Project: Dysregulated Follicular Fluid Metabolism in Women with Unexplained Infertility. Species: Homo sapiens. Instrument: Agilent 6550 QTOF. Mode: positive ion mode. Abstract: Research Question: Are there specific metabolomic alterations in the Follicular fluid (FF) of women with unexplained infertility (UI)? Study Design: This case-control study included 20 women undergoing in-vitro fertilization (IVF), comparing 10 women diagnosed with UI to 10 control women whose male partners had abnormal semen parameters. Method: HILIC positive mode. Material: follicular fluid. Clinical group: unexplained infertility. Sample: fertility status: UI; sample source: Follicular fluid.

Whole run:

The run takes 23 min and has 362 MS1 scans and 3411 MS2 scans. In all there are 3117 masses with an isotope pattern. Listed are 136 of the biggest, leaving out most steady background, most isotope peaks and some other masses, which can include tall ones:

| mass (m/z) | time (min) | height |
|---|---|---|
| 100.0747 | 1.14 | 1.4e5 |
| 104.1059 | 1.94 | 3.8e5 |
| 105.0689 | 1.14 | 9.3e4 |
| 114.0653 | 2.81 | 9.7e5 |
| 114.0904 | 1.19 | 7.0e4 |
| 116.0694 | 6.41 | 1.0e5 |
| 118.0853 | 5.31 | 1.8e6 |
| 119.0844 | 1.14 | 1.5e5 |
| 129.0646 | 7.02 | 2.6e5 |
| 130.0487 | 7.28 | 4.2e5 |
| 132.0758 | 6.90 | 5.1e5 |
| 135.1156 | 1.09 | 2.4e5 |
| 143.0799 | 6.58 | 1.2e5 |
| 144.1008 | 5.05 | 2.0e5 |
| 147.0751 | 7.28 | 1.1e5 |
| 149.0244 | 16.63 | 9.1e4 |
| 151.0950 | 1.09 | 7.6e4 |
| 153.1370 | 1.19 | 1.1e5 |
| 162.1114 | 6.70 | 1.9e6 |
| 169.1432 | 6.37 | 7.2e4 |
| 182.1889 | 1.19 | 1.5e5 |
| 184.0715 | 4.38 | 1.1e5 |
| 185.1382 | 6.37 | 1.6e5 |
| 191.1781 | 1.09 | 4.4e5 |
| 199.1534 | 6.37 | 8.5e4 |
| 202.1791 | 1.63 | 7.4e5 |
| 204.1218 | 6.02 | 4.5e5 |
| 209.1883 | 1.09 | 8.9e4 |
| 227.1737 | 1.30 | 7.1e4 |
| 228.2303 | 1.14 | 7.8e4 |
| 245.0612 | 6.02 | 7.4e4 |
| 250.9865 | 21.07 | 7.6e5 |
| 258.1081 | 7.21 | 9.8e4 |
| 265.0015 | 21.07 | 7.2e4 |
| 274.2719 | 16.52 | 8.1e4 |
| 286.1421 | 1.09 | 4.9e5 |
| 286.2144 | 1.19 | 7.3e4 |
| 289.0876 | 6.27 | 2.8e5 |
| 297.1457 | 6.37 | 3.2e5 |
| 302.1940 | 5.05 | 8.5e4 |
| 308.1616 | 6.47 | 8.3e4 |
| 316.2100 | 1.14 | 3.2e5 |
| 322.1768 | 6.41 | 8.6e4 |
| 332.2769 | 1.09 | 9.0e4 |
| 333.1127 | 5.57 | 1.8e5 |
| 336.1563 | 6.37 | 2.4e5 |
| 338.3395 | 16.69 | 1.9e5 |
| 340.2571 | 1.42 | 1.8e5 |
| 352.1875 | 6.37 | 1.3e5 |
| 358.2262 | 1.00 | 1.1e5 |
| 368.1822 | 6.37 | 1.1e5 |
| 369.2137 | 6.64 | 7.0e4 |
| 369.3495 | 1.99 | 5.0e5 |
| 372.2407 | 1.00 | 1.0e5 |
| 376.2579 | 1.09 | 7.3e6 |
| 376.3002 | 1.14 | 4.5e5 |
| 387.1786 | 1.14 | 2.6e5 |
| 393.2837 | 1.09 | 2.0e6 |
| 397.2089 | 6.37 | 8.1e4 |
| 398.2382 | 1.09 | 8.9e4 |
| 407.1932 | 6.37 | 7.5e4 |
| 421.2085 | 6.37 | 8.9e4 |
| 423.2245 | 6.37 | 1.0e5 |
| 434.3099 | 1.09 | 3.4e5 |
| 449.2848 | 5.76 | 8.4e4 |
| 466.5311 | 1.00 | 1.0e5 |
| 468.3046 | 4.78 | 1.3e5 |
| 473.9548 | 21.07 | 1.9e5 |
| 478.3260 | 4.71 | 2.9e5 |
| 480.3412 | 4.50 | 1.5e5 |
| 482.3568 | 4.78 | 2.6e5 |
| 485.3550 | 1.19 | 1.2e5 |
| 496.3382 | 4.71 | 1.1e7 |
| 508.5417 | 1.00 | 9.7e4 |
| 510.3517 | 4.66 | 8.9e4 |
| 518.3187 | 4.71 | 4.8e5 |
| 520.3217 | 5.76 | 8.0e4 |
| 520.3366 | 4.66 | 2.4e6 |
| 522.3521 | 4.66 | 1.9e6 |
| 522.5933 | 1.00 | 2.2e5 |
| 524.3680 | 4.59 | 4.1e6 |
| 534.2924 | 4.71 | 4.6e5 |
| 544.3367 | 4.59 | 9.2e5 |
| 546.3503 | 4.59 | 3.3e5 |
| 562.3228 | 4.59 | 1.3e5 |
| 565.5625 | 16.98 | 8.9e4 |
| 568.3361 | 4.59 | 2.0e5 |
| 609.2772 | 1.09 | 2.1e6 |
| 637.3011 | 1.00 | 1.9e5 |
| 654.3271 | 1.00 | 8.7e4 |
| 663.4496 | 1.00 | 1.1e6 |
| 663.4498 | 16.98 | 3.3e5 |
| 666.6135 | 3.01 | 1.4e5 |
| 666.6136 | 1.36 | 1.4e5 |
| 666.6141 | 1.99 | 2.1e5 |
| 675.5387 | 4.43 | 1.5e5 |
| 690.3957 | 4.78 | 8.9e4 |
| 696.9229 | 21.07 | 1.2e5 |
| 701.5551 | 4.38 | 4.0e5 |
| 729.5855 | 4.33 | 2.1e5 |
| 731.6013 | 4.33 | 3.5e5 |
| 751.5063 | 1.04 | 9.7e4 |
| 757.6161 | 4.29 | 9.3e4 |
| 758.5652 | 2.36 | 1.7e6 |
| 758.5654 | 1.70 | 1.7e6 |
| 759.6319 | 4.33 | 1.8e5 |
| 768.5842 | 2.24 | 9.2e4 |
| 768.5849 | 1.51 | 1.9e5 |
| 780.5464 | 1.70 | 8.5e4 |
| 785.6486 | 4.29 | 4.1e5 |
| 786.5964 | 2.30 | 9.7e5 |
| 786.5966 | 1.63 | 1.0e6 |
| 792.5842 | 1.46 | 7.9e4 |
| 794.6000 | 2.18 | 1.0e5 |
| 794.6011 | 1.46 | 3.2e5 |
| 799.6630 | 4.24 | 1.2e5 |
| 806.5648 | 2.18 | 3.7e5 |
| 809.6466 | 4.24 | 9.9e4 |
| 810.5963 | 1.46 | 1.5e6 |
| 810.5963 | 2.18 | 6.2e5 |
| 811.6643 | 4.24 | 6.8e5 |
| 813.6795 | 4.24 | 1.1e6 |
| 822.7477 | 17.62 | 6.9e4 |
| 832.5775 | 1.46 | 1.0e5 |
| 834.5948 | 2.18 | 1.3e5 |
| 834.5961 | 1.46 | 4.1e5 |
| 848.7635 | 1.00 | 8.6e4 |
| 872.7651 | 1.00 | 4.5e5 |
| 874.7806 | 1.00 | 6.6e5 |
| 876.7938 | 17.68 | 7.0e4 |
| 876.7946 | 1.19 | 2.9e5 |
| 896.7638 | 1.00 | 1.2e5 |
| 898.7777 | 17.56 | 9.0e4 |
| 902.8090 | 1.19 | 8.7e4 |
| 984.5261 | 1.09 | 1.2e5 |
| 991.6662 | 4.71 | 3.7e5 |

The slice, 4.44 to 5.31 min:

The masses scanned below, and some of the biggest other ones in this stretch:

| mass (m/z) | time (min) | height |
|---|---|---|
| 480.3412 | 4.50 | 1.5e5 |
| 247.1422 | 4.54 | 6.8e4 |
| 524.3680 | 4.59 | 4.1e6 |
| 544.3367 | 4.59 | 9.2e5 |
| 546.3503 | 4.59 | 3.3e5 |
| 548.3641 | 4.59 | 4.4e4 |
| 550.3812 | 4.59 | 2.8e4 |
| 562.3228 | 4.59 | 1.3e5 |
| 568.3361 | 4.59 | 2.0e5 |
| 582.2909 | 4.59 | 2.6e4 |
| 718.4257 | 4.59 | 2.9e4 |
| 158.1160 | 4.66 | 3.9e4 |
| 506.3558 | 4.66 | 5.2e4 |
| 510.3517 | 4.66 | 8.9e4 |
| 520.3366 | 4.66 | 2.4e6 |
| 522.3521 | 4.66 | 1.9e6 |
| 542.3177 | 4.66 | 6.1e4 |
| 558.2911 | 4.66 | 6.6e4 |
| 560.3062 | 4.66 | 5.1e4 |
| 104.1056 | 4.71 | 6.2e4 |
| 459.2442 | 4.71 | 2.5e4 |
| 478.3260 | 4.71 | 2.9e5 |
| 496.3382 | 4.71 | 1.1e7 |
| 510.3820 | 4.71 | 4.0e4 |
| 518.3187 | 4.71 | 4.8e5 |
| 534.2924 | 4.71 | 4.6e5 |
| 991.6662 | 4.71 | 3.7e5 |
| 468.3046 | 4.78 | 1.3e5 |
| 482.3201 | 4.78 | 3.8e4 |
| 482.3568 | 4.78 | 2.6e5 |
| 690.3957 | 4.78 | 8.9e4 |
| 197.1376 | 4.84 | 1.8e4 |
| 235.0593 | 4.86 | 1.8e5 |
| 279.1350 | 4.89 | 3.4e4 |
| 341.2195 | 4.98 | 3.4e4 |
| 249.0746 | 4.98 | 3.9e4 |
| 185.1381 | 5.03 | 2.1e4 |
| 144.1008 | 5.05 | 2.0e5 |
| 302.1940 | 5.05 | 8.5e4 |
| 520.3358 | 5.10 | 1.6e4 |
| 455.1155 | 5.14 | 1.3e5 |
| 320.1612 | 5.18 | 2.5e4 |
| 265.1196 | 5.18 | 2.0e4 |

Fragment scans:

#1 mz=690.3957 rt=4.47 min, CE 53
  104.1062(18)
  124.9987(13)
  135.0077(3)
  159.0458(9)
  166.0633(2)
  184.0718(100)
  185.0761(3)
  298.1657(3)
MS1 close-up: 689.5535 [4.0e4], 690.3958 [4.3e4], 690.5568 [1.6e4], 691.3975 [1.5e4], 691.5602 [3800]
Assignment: Probably PC 26:4;O3, C34H60NO11P, as [M+H]+.
Fragment ions:
  184.0718: C5H15NO4P+
  124.9987: C2H6O4P+
  104.1062: C5H14NO+

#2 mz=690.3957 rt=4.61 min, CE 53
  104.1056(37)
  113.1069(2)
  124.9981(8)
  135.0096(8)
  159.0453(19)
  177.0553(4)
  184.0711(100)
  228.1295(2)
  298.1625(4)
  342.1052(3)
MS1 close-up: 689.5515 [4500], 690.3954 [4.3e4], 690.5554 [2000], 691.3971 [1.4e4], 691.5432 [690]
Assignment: Probably PC 26:4;O3, C34H60NO11P, as [M+H]+.
Fragment ions:
  184.0711: C5H15NO4P+
  124.9981: C2H6O4P+
  104.1056: C5H14NO+

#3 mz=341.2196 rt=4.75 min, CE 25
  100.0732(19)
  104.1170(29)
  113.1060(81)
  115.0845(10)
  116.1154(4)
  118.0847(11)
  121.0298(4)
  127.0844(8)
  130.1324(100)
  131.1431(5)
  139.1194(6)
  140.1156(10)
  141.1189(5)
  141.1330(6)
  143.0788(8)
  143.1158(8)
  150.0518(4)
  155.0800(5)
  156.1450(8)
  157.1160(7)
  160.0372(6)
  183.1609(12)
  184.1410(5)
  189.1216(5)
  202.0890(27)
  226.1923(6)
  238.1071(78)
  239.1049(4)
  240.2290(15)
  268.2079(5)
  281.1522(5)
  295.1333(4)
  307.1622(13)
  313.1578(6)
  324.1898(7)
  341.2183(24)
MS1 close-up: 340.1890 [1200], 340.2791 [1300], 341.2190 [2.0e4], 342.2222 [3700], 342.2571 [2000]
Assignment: Low-mass fragments fit 155.0800 C7H11N2O2+, 130.1324 C6H16N3+, 118.0847 C5H12NO2+, 113.1060 C6H13N2+, 104.1170 C4H14N3+. No formula scored well. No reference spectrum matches.

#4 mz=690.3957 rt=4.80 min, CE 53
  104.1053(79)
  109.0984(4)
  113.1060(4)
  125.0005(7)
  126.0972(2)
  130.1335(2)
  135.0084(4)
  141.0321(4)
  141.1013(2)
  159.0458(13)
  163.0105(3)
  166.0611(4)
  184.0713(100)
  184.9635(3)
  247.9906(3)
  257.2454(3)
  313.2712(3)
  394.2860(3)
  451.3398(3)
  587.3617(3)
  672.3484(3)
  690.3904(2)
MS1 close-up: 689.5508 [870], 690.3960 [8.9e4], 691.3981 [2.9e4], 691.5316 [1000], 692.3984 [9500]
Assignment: Probably PC 26:4;O3, C34H60NO11P, as [M+H]+.
Fragment ions:
  690.3904: precursor
  184.0713: C5H15NO4P+
  166.0611: C5H13NO3P+
  104.1053: C5H14NO+

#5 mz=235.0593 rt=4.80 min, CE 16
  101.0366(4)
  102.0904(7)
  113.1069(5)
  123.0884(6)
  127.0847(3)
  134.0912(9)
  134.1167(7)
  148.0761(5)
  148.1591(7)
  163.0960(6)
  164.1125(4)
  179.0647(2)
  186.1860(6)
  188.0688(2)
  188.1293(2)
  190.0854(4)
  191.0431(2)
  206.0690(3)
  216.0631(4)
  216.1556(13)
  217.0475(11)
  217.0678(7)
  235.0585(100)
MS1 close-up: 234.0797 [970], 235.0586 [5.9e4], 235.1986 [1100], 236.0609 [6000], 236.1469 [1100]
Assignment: Losses from the precursor: H2O to 217.0475. Low-mass fragments fit 102.0904 C5H12NO+. No formula scored well. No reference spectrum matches.

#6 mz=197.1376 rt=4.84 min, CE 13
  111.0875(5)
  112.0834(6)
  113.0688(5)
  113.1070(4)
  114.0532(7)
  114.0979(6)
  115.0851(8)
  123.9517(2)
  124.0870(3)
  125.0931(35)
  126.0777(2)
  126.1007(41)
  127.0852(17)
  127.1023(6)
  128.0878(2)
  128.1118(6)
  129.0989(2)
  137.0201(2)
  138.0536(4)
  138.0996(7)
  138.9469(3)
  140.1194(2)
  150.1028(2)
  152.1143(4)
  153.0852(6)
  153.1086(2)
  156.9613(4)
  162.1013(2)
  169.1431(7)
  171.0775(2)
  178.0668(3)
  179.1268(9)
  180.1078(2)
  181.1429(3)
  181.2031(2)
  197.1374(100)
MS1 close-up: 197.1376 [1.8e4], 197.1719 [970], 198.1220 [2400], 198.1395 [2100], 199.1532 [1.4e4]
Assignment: Losses from the precursor: H2O to 179.1268, CO to 169.1431. Low-mass fragments fit 169.1431 C8H17N4+, 127.0852 C6H11N2O+, 126.1007 C6H12N3+, 115.0851 C5H11N2O+. No formula scored well. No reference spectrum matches.

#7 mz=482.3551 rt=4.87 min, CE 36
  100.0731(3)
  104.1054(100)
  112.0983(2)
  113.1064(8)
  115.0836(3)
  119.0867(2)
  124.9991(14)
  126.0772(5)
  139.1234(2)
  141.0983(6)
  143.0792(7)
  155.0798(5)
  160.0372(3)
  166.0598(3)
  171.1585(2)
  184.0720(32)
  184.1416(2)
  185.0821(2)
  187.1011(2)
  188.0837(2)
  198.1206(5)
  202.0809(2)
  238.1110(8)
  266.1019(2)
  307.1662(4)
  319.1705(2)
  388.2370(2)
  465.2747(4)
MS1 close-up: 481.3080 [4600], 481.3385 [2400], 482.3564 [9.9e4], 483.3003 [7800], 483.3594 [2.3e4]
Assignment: Probably LPC O-16:0, C24H52NO6P, as [M+H]+. A better scan would help confirm this.
Fragment ions:
  184.0720: C5H15NO4P+
  124.9991: C2H6O4P+
  104.1054: C5H14NO+

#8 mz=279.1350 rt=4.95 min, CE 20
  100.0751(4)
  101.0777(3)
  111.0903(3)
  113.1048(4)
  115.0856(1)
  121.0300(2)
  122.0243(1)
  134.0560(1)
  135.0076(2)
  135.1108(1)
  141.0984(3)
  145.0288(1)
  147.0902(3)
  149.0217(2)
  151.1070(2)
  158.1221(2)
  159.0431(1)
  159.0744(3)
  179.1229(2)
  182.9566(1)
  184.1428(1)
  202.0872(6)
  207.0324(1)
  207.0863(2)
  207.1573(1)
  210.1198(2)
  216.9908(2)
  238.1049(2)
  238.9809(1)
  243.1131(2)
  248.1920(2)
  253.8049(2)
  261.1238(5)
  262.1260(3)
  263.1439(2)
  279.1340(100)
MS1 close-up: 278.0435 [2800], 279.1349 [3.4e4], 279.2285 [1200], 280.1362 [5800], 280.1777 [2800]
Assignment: Losses from the precursor: H2O to 261.1238, 2 H2O to 243.1131. Low-mass fragments fit 159.0744 C6H11N2O3+, 147.0902 C9H11N2+, 115.0856 C5H11N2O+, 111.0903 C6H11N2+. No formula scored well. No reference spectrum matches.

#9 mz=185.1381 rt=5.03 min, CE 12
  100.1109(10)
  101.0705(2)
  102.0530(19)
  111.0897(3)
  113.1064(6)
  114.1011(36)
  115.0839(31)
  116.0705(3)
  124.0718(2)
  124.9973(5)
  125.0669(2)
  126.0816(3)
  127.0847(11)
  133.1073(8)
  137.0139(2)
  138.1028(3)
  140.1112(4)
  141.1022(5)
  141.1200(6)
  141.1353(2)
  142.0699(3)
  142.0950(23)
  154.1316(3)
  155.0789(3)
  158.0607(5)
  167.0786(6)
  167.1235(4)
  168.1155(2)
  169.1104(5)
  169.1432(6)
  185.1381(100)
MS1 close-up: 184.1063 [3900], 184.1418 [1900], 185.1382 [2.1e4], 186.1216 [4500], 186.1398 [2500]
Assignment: Low-mass fragments fit 169.1432 C8H17N4+, 114.1011 C5H12N3+, 113.1064 C6H13N2+, 100.1109 C6H14N+. No formula scored well. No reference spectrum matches.

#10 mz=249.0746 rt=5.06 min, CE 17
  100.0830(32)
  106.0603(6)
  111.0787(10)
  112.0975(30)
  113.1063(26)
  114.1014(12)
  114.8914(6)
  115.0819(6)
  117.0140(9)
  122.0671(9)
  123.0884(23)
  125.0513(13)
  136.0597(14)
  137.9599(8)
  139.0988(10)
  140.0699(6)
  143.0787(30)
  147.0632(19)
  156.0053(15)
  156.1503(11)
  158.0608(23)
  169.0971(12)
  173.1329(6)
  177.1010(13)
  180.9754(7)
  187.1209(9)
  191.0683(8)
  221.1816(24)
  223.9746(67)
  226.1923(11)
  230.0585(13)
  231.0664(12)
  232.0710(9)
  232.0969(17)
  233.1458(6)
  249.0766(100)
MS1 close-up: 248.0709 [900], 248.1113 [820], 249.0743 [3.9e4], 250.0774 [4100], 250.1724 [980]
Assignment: Low-mass fragments fit 114.1014 C5H12N3+, 113.1063 C6H13N2+. No formula scored well. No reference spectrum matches.

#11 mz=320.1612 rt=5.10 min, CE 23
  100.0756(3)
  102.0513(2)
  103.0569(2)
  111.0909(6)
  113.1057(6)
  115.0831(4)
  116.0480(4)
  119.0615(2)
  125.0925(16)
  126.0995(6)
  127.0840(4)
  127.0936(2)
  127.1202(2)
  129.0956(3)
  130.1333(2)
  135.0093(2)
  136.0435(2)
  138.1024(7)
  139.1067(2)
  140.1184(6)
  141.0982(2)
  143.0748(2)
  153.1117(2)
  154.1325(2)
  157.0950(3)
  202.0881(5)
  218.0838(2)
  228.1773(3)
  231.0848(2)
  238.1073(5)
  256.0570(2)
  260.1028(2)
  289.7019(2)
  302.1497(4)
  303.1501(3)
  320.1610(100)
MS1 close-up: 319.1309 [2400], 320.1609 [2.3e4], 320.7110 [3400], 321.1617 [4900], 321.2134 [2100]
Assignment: Losses from the precursor: H2O to 302.1497. Low-mass fragments fit 157.0950 C7H13N2O2+, 154.1325 C8H16N3+, 153.1117 C7H13N4+, 116.0480 C8H6N+, 113.1057 C6H13N2+, 111.0909 C6H11N2+. No formula scored well. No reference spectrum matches.

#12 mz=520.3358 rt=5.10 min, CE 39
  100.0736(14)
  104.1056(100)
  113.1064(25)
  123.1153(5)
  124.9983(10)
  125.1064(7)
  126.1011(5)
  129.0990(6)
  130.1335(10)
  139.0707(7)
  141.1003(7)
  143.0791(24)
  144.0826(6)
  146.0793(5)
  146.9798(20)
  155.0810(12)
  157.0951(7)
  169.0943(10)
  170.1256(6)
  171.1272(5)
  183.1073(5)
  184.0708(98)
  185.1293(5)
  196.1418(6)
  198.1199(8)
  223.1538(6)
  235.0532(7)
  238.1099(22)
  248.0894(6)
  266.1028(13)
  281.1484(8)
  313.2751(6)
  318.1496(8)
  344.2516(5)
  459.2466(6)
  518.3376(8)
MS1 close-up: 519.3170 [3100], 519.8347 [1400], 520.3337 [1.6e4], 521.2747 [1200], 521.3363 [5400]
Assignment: Composition C26H51NO7P+; not identified further. Class: Glycerophospholipids.
Fragment ions:
  281.1484: C12H26O5P+
  266.1028: C14H19O3P+•
  248.0894: C13H14NO4+
  184.0708: C5H15NO4P+
  155.0810: C5H16O3P+
  146.0793: C6H12NO3+
  124.9983: C2H6O4P+
  123.1153: C9H15+
  104.1056: C5H14NO+
  100.0736: C5H10NO+

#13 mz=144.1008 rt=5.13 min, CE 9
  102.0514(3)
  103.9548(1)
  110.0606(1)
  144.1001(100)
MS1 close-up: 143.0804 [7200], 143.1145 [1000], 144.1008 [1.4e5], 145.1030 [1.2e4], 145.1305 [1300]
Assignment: Ion formula probably C7H14NO2+.

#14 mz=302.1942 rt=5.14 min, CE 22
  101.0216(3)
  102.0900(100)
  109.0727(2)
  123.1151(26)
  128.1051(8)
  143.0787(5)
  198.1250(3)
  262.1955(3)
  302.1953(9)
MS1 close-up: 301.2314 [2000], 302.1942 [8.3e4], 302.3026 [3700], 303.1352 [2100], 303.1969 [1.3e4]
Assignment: Tentatively CC1(C)CC(OC(=O)CCC(=O)O)CC(C)(C)N1CCO or a related isomer (C15H27NO5, [M+H]+).
Fragment ions:
  302.1953: precursor
  128.1051: C7H14NO+
  123.1151: C9H15+
  102.0900: C5H12NO+
Structure candidates for C15H27NO5 [M+H]+, most likely first:
  0.37 CC1(C)CC(OC(=O)CCC(=O)O)CC(C)(C)N1CCO
  0.05 CC1(C)CC(O)CC(C)(C)N1CCOC(=O)CCC(=O)O
  0.04 CCON1C(C)(C)CC(OC(=O)CCC(=O)O)CC1(C)C
  0.03 CC(O)N1C(C)(C)CC(OC(=O)CCC(=O)O)CC1(C)C
  0.51 something else

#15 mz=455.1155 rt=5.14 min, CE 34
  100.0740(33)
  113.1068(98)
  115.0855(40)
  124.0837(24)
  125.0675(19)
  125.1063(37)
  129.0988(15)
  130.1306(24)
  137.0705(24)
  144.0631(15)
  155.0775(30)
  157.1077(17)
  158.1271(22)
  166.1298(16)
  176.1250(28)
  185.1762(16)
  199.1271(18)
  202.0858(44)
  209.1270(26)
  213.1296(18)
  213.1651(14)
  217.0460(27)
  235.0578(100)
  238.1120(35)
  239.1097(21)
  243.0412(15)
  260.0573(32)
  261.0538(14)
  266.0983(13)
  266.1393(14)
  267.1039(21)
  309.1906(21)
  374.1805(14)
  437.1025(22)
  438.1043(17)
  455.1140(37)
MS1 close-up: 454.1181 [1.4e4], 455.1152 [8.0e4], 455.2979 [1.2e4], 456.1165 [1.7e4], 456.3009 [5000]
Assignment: Losses from the precursor: H2O to 437.1025. Low-mass fragments fit 158.1271 C7H16N3O+, 125.1063 C7H13N2+, 115.0855 C5H11N2O+. No formula scored well. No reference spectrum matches.

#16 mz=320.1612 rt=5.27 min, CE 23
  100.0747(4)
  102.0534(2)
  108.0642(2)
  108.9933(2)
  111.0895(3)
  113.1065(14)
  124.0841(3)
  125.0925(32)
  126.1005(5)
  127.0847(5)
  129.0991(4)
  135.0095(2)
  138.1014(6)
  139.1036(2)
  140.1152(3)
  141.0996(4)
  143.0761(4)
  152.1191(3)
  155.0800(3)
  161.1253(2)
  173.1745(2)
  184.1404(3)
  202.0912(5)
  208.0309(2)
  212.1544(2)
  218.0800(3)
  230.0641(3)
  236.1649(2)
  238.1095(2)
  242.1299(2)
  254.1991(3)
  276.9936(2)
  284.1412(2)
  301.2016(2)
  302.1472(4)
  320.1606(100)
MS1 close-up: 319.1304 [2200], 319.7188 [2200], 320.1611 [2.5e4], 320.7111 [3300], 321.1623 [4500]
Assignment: Low-mass fragments fit 155.0800 C7H11N2O2+, 138.1014 C7H12N3+, 113.1065 C6H13N2+, 108.0642 C3H10NO3+, 102.0534 C4H8NO2+, 100.0747 C5H10NO+. No formula scored well. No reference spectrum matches.

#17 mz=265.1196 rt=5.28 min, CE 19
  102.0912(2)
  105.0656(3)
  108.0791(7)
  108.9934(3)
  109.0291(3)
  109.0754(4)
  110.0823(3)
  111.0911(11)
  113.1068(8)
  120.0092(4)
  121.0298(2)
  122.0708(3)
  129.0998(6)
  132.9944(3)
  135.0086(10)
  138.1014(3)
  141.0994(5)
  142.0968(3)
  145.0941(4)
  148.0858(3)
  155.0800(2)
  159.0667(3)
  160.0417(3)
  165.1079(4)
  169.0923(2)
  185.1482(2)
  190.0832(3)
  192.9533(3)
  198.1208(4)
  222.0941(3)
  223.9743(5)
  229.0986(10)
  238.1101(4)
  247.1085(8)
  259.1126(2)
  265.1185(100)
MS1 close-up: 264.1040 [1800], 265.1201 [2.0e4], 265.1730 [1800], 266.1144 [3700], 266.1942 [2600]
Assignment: Composition C18H17O2+; not identified further. A better scan would help confirm this.

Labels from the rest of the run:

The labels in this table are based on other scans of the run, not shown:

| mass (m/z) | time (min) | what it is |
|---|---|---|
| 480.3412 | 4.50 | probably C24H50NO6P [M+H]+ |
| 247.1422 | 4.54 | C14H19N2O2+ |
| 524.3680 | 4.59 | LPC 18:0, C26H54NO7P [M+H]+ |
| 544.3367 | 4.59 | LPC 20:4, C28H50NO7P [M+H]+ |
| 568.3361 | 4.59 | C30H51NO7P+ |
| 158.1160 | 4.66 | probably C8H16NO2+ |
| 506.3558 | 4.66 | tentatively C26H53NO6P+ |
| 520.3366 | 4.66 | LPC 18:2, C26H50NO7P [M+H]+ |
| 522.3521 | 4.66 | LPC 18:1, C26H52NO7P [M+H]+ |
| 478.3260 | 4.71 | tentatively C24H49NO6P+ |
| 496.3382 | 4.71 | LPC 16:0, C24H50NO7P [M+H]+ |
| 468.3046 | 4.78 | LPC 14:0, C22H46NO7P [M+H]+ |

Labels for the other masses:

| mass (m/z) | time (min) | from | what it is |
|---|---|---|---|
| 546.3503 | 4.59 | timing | probably [M+Na]+ of the molecule that gives 524.3680 (LPC 18:0) |
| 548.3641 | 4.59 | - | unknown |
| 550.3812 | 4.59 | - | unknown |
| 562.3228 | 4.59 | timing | probably [M+K]+ of the molecule that gives 524.3680 (LPC 18:0) |
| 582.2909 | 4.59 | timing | probably [M+K]+ of the molecule that gives 544.3367 (LPC 20:4) |
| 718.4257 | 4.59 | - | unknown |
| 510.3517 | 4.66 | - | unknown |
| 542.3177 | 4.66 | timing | probably [M+Na]+ of the molecule that gives 520.3366 (LPC 18:2) |
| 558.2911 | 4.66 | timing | probably [M+K]+ of the molecule that gives 520.3366 (LPC 18:2) |
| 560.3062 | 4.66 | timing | probably [M+K]+ of the molecule that gives 522.3521 (LPC 18:1) |
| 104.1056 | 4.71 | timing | probably an in-source fragment of the molecule that gives 690.3957 (likely PC 26:4;O3) |
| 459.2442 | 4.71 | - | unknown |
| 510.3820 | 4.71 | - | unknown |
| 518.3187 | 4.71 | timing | probably [M+Na]+ of the molecule that gives 496.3382 (LPC 16:0) |
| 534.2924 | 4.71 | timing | probably [M+K]+ of the molecule that gives 496.3382 (LPC 16:0) |
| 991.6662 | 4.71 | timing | probably [2M+H]+ of the molecule that gives 496.3382 (LPC 16:0) |
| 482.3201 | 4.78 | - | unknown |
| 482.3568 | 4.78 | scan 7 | likely LPC O-16:0, C24H52NO6P [M+H]+ |
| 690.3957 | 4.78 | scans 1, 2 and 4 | likely PC 26:4;O3, C34H60NO11P [M+H]+ |
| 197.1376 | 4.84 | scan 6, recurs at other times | unknown (perhaps background, or a peak's tail) |
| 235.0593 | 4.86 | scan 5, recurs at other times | unknown (perhaps background, or a peak's tail) |
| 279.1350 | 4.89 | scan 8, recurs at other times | unknown (perhaps background, or a peak's tail) |
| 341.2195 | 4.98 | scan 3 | unknown |
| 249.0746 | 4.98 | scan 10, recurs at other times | unknown (perhaps background, or a peak's tail) |
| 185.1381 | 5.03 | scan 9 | unknown |
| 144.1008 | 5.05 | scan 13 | tentatively C7H14NO2+ |
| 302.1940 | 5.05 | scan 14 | tentatively CC1(C)CC(OC(=O)CCC(=O)O)CC(C)(C)N1CCO or an isomer, C15H27NO5 [M+H]+, usually a lab contaminant |
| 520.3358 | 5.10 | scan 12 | C26H51NO7P+ |
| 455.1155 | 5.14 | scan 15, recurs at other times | unknown (perhaps background, or a peak's tail) |
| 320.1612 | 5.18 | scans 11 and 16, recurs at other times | unknown (perhaps background, or a peak's tail) |
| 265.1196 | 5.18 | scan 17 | probably C18H17O2+ |

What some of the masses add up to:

- At 4.59 min, 3 masses probably come from one molecule, LPC 18:0 (C26H54NO7P): 524.3680 [M+H]+, 546.3503 [M+Na]+ and 562.3228 [M+K]+.
- At 4.59 min, 2 masses probably come from one molecule, LPC 20:4 (C28H50NO7P): 544.3367 [M+H]+ and 582.2909 [M+K]+.
- At 4.66 min, 3 masses probably come from one molecule, LPC 18:2 (C26H50NO7P): 520.3366 [M+H]+, 542.3177 [M+Na]+ and 558.2911 [M+K]+.
- At 4.66 min, 2 masses probably come from one molecule, LPC 18:1 (C26H52NO7P): 522.3521 [M+H]+ and 560.3062 [M+K]+.
- At 4.71 min, 4 masses probably come from one molecule, LPC 16:0 (C24H50NO7P): 496.3382 [M+H]+, 518.3187 [M+Na]+, 534.2924 [M+K]+ and 991.6662 [2M+H]+.
- At 4.78 min, 2 masses probably come from one molecule, likely PC 26:4;O3 (C34H60NO11P): 690.3957 [M+H]+ and 104.1056 fragment.